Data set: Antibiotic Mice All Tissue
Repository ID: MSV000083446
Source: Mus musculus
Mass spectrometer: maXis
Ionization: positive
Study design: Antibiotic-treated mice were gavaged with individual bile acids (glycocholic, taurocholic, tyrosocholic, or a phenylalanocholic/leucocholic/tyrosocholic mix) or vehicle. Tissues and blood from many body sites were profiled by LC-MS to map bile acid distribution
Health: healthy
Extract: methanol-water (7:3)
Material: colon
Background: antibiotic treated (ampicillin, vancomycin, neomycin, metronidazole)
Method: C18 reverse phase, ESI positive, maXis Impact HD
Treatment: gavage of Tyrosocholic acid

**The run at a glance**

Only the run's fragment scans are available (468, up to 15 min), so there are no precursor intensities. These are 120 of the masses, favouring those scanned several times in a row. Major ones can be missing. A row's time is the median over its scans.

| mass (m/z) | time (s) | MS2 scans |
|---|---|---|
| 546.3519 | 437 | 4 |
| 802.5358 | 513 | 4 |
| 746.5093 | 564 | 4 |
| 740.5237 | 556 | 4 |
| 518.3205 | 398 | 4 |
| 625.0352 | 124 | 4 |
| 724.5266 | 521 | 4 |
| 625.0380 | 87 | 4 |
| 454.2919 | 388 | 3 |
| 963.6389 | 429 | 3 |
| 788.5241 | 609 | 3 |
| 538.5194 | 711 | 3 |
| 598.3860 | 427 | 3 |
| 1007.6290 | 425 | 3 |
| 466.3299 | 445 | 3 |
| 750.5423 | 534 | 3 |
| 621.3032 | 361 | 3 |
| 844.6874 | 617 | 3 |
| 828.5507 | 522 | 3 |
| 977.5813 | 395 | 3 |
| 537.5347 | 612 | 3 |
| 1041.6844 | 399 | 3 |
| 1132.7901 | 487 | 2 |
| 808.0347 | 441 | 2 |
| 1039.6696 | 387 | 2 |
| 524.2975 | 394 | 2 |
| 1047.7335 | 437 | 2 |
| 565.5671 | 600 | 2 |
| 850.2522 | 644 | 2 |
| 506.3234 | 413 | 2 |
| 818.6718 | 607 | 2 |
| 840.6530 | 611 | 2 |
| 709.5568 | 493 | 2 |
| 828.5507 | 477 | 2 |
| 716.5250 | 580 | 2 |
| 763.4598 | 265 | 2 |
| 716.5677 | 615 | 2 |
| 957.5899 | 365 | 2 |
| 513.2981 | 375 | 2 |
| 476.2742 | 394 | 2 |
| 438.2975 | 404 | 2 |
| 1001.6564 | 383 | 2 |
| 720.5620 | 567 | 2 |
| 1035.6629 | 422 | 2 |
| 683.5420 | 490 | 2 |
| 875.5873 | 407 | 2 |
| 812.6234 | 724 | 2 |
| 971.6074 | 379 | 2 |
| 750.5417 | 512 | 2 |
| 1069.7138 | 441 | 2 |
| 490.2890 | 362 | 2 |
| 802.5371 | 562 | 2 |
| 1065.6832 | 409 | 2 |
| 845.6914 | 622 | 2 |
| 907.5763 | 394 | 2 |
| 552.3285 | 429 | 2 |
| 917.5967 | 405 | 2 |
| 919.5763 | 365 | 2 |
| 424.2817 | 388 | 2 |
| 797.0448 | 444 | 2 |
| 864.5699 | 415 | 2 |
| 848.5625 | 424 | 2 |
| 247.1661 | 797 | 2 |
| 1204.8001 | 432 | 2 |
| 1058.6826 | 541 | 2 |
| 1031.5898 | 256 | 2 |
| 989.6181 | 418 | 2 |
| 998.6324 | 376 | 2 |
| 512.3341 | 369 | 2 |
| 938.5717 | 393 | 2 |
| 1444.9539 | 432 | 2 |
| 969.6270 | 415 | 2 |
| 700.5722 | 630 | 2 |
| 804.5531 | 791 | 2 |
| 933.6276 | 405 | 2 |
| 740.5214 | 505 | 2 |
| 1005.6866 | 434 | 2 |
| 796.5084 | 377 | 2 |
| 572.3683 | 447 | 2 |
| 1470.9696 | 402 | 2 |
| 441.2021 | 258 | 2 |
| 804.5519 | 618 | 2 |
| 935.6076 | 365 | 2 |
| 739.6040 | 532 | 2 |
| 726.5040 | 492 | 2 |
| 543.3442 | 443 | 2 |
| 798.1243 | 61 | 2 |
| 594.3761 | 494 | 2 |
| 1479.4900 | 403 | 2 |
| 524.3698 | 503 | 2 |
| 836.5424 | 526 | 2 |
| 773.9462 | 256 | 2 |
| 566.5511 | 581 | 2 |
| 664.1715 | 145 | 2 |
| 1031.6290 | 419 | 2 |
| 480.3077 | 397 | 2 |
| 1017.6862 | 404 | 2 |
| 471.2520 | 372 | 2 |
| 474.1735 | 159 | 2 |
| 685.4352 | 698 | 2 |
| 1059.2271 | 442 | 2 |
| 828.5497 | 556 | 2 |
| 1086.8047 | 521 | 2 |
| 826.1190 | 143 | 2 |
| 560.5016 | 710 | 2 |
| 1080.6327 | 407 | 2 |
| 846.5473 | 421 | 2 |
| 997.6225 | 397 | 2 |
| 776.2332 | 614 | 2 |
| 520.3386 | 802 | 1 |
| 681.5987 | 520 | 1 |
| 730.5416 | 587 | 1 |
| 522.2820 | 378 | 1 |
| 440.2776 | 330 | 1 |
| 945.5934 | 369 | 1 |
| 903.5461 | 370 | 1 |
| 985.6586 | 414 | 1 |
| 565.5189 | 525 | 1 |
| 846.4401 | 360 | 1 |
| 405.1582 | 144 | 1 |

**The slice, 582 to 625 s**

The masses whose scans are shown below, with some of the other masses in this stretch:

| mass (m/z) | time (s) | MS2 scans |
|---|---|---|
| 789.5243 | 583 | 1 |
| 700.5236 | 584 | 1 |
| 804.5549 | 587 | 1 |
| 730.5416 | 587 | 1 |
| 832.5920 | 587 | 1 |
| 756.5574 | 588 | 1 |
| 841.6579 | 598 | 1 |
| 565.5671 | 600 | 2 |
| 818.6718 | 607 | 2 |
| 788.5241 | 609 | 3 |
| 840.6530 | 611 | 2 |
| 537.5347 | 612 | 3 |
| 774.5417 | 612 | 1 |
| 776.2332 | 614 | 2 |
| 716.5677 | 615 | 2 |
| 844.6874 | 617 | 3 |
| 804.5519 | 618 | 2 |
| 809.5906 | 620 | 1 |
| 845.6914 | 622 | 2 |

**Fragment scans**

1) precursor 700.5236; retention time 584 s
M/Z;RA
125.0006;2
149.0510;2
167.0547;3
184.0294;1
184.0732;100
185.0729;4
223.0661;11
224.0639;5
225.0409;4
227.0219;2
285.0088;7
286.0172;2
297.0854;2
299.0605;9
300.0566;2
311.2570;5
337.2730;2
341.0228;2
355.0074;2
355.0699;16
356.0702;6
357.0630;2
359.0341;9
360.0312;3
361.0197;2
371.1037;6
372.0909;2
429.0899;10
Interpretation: Precursor ion composition C39H75NO7P+; no structure assigned.
Fragment ions: 311.2570 C19H35O3+

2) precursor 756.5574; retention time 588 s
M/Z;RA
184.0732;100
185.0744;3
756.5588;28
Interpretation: Likely formula C42H78NO8P ([M+H]+, ion C42H79NO8P+). Class: Glycerophospholipids.

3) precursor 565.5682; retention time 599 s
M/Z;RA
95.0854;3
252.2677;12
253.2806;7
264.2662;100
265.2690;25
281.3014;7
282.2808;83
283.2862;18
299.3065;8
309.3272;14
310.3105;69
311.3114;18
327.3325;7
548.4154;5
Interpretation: Composition C36H73N2O2+; not identified further.
Fragment ions: 310.3105 C20H40NO+; 309.3272 C20H41N2+; 299.3065 C18H39N2O+; 282.2808 C18H36NO+; 252.2677 C17H34N+

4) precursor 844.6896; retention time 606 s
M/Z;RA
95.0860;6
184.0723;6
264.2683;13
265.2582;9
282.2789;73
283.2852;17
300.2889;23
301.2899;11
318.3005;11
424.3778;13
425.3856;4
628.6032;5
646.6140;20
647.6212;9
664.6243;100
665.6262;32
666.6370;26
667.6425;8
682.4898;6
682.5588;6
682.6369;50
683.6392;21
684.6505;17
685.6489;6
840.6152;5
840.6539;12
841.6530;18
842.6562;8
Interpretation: Likely formula C48H93NO10 ([M+H]+, ion C48H94NO10+). Class: Sphingolipids.
Fragment ions: 685.6489 C46H85O3+; 684.6505 C42H86NO5+ (C6H8O5 lost); 682.6369 C42H84NO5+ (C6H10O5 lost); 682.5588 C40H76NO7+ (C8H18O3 lost); 666.6370 C42H84NO4+ (C6H10O6 lost); 664.6243 C42H82NO4+ (C6H12O6 lost); 646.6140 C42H80NO3+ (C6H14O7 lost); 424.3778 C26H50NO3+; 318.3005 C18H40NO3+; 300.2889 C18H38NO2+; 282.2789 C18H36NO+; 264.2683 C18H34N+; 95.0860 C7H11+

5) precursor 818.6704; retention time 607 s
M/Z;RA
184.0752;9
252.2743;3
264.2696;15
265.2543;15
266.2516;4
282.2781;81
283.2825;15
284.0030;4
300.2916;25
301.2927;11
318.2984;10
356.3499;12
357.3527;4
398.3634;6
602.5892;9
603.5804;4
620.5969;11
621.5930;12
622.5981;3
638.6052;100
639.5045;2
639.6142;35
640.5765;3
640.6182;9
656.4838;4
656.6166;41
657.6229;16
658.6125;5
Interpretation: Likely formula C46H91NO10 ([M+H]+, ion C46H92NO10+). Class: Sphingolipids.
Fragment ions: 658.6125 C43H80NO3+; 656.6166 C40H82NO5+ (C6H10O5 lost); 638.6052 C40H80NO4+ (C6H12O6 lost); 620.5969 C40H78NO3+ (C6H14O7 lost); 398.3634 C24H48NO3+; 282.2781 C18H36NO+; 264.2696 C18H34N+

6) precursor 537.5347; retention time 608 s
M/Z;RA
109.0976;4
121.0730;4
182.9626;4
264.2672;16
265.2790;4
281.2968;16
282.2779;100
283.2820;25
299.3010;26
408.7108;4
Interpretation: [M+H]+ of C34H68N2O2; a weak lead is N-[2-(hexadecanoylamino)ethyl]hexadecanamide, CCCCCCCCCCCCCCCC(=O)NCCNC(=O)CCCCCCCCCCCCCCC or something close to it. Class: Fatty Acyls. A better scan would help confirm this.
Fragment ions: 282.2779 C18H36NO+

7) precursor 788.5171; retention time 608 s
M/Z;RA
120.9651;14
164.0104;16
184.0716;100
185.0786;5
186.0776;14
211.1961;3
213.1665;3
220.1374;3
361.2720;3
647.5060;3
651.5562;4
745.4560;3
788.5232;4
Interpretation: Best ion formula, uncertain: C43H76NNaO8P+. Another ion of the same compound would help confirm this.
Fragment ions: 788.5232 C43H76NNaO8P+ (precursor); 185.0786 C7H14NaO4+

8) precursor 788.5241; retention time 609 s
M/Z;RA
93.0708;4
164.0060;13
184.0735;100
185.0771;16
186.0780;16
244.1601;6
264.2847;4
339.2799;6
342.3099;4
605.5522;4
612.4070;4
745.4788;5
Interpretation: The ion is best explained as C45H75NO8P+.
Fragment ions: 745.4788 C43H70O8P+ (C2H5N lost); 93.0708 C7H9+

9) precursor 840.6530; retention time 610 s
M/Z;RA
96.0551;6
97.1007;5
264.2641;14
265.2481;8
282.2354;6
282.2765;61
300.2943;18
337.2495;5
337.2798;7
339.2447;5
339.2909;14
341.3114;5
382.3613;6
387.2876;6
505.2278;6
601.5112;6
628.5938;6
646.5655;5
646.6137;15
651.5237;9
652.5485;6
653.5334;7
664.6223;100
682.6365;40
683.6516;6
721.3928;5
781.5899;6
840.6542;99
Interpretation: Comes out with scan 5, and the two masses fit one molecule, C46H91NO10, as [M+H]+ there and [M+Na]+ here. [M+Na]+ of HexCer 40:0;O4, C46H91NO10. Another ion of the same compound would help confirm this.
Fragment ions: 840.6542 C46H91NNaO10+ (precursor); 682.6365 C42H84NO5+ (C4H7NaO5 lost); 664.6223 C40H83NNaO4+ (C6H8O6 lost); 339.2909 C21H39O3+; 97.1007 C7H13+

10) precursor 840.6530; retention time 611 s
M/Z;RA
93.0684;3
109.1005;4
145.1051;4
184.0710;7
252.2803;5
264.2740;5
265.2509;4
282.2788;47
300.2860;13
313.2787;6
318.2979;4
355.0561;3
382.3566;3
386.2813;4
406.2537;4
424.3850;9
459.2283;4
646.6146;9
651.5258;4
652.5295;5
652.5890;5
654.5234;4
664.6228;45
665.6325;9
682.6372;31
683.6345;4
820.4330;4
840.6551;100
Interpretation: Appears at about the same time as scan 5, and together they fit one molecule, C46H91NO10, as [M+H]+ there and [M+Na]+ here. Going by this scan only: Likely the lipid HexCer 42:3;O4 (C48H89NO10, [M+H]+). A better scan would help confirm this.
Fragment ions: 840.6551 C48H90NO10+ (precursor); 683.6345 C46H83O3+ (C2H7NO7 lost); 682.6372 C42H84NO5+ (C6H6O5 lost); 664.6228 C42H82NO4+ (C6H8O6 lost); 652.5890 C40H78NO5+ (C8H12O5 lost); 652.5295 C39H72O7+•; 646.6146 C42H80NO3+ (C6H10O7 lost); 406.2537 C30H32N+; 282.2788 C18H36NO+; 109.1005 C8H13+

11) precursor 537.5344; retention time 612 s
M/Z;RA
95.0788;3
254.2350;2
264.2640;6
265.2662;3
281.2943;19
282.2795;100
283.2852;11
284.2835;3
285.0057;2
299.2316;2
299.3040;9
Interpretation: [M+H]+ of C34H68N2O2; a weak lead is N-[2-(hexadecanoylamino)ethyl]hexadecanamide, CCCCCCCCCCCCCCCC(=O)NCCNC(=O)CCCCCCCCCCCCCCC or something close to it. Class: Fatty Acyls.
Fragment ions: 282.2795 C18H36NO+; 281.2943 C18H37N2+

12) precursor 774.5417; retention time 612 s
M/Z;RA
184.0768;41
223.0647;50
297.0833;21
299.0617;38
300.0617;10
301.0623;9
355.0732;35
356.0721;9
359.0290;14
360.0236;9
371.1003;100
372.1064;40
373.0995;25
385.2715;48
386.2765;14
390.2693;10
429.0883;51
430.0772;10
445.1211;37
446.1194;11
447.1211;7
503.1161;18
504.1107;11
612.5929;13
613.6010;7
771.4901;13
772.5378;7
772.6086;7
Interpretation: Best ion formula, uncertain: C45H77NO7P+.

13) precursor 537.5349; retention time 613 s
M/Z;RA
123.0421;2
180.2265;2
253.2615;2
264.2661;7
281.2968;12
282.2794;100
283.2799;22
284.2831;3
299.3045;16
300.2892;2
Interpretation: [M+H]+ of C34H68N2O2; a weak lead is N-[2-(hexadecanoylamino)ethyl]hexadecanamide, CCCCCCCCCCCCCCCC(=O)NCCNC(=O)CCCCCCCCCCCCCCC or something close to it. Class: Fatty Acyls.
Fragment ions: 299.3045 C18H39N2O+; 282.2794 C18H36NO+

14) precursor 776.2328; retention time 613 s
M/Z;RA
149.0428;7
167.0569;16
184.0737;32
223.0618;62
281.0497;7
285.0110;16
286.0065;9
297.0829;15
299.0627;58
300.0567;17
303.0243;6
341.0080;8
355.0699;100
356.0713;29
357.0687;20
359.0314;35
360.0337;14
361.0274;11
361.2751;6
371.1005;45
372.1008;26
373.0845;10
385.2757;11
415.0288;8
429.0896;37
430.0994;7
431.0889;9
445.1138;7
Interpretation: Reads as siloxane background ion.

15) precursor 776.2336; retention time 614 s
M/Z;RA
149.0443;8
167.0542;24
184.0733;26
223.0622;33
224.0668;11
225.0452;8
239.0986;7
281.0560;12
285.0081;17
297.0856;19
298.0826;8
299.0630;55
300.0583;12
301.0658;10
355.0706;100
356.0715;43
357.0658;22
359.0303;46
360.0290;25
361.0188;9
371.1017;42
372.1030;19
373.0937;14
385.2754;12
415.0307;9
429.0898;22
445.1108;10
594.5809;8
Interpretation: Reads as siloxane background ion.

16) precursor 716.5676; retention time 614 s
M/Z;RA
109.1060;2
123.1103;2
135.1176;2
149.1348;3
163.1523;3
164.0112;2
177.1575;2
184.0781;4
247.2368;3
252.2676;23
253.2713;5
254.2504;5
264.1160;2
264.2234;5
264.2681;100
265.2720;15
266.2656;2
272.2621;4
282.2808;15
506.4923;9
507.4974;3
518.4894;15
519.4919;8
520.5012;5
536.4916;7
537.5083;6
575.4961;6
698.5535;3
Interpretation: Likely the lipid HexCer 34:1;O3 (C40H77NO9, [M+H]+). A better scan would help confirm this.
Fragment ions: 519.4919 C38H63+; 506.4923 C33H64NO2+; 282.2808 C18H36NO+; 264.2681 C18H34N+; 252.2676 C17H34N+

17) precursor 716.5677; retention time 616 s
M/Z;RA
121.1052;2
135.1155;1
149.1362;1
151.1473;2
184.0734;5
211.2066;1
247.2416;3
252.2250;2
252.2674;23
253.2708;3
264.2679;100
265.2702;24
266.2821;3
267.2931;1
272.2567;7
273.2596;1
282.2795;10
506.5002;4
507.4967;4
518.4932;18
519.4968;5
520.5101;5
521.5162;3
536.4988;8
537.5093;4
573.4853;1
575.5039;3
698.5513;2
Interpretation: Likely the lipid HexCer 34:1;O3 (C40H77NO9, [M+H]+).
Fragment ions: 520.5101 C34H66NO2+ (C6H12O7 lost); 518.4932 C34H64NO2+ (C6H14O7 lost); 282.2795 C18H36NO+; 264.2679 C18H34N+; 252.2674 C17H34N+

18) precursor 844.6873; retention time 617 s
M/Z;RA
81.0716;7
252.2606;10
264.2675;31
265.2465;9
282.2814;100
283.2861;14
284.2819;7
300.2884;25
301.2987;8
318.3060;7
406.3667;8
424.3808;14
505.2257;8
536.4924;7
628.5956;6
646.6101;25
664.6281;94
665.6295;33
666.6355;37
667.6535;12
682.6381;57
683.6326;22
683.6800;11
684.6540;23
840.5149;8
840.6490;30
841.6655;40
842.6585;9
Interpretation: Composition C48H94NO10+; not identified further.

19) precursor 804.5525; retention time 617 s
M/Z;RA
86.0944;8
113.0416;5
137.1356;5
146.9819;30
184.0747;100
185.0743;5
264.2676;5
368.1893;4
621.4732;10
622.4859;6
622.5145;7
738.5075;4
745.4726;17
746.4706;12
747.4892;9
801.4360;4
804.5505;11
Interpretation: Best ion formula, uncertain: C46H79NO8P+. A better scan would help confirm this.

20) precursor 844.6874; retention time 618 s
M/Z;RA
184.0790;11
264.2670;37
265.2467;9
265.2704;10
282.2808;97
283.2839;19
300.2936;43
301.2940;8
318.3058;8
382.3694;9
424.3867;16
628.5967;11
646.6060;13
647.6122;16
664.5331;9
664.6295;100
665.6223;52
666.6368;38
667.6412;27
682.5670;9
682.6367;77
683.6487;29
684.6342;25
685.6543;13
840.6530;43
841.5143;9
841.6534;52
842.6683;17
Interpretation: Best ion formula, uncertain: C48H94NO10+. The call may need more than this one scan.

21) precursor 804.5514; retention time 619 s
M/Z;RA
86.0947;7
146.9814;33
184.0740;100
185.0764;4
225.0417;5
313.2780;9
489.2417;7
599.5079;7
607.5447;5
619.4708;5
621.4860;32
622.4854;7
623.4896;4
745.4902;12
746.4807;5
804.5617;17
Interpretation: [M+H]+ of PC 38:7, C46H78NO8P.
Fragment ions: 804.5617 C46H79NO8P+ (precursor); 622.4854 C40H64NO4+ (C6H15O4P lost); 489.2417 C27H38O6P+

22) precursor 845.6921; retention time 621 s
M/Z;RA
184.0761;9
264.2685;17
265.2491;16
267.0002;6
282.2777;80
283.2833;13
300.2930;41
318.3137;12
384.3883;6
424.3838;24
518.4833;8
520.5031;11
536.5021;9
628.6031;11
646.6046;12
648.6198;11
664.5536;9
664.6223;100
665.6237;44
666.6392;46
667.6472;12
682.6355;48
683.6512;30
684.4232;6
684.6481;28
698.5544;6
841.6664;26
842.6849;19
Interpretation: Likely the lipid HexCer 42:1;O4 (C48H93NO10, [M+H]+). The selected precursor is its M+1 isotope peak.

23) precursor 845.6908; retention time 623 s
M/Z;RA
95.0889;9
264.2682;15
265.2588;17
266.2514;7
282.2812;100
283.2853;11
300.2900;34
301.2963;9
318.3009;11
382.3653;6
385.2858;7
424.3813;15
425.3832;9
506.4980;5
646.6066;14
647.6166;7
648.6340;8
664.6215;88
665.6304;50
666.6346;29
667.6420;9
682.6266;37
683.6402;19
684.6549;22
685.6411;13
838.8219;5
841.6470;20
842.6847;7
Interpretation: Best ion formula, uncertain: C48H94NO10+. The selected precursor is its M+1 isotope peak.

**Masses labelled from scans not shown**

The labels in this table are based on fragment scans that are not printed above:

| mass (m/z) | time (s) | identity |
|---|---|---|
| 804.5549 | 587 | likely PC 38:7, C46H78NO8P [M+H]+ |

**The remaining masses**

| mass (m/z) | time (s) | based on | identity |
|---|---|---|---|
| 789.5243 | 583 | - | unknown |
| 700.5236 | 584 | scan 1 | C39H75NO7P+ |
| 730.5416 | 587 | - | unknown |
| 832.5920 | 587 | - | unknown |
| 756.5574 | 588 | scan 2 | probably C42H78NO8P [M+H]+ |
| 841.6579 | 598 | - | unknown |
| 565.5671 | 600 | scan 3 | C36H73N2O2+ |
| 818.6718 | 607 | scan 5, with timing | probably [M+H]+ of the molecule that gives 840.6530 (likely HexCer 40:0;O4) |
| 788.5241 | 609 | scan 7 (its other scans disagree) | tentatively C43H76NNaO8P+ |
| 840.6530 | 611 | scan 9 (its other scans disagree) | likely HexCer 40:0;O4, C46H91NO10 [M+Na]+ |
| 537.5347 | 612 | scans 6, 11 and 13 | tentatively N-[2-(hexadecanoylamino)ethyl]hexadecanamide or an isomer, C34H68N2O2 [M+H]+, usually a lab contaminant |
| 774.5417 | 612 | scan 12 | tentatively C45H77NO7P+ |
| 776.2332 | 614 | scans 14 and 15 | probably a siloxane background ion |
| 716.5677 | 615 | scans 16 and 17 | likely HexCer 34:1;O3, C40H77NO9 [M+H]+ |
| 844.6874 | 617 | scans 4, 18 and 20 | probably C48H93NO10 [M+H]+ |
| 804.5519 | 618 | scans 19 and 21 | PC 38:7, C46H78NO8P [M+H]+ |
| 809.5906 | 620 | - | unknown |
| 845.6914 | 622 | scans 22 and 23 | perhaps an isotope peak of C48H94NO10+ |

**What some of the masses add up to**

- At 611 s, 2 masses probably come from one molecule, likely HexCer 40:0;O4 (C46H91NO10): 840.6530 [M+Na]+ and 818.6718 [M+H]+.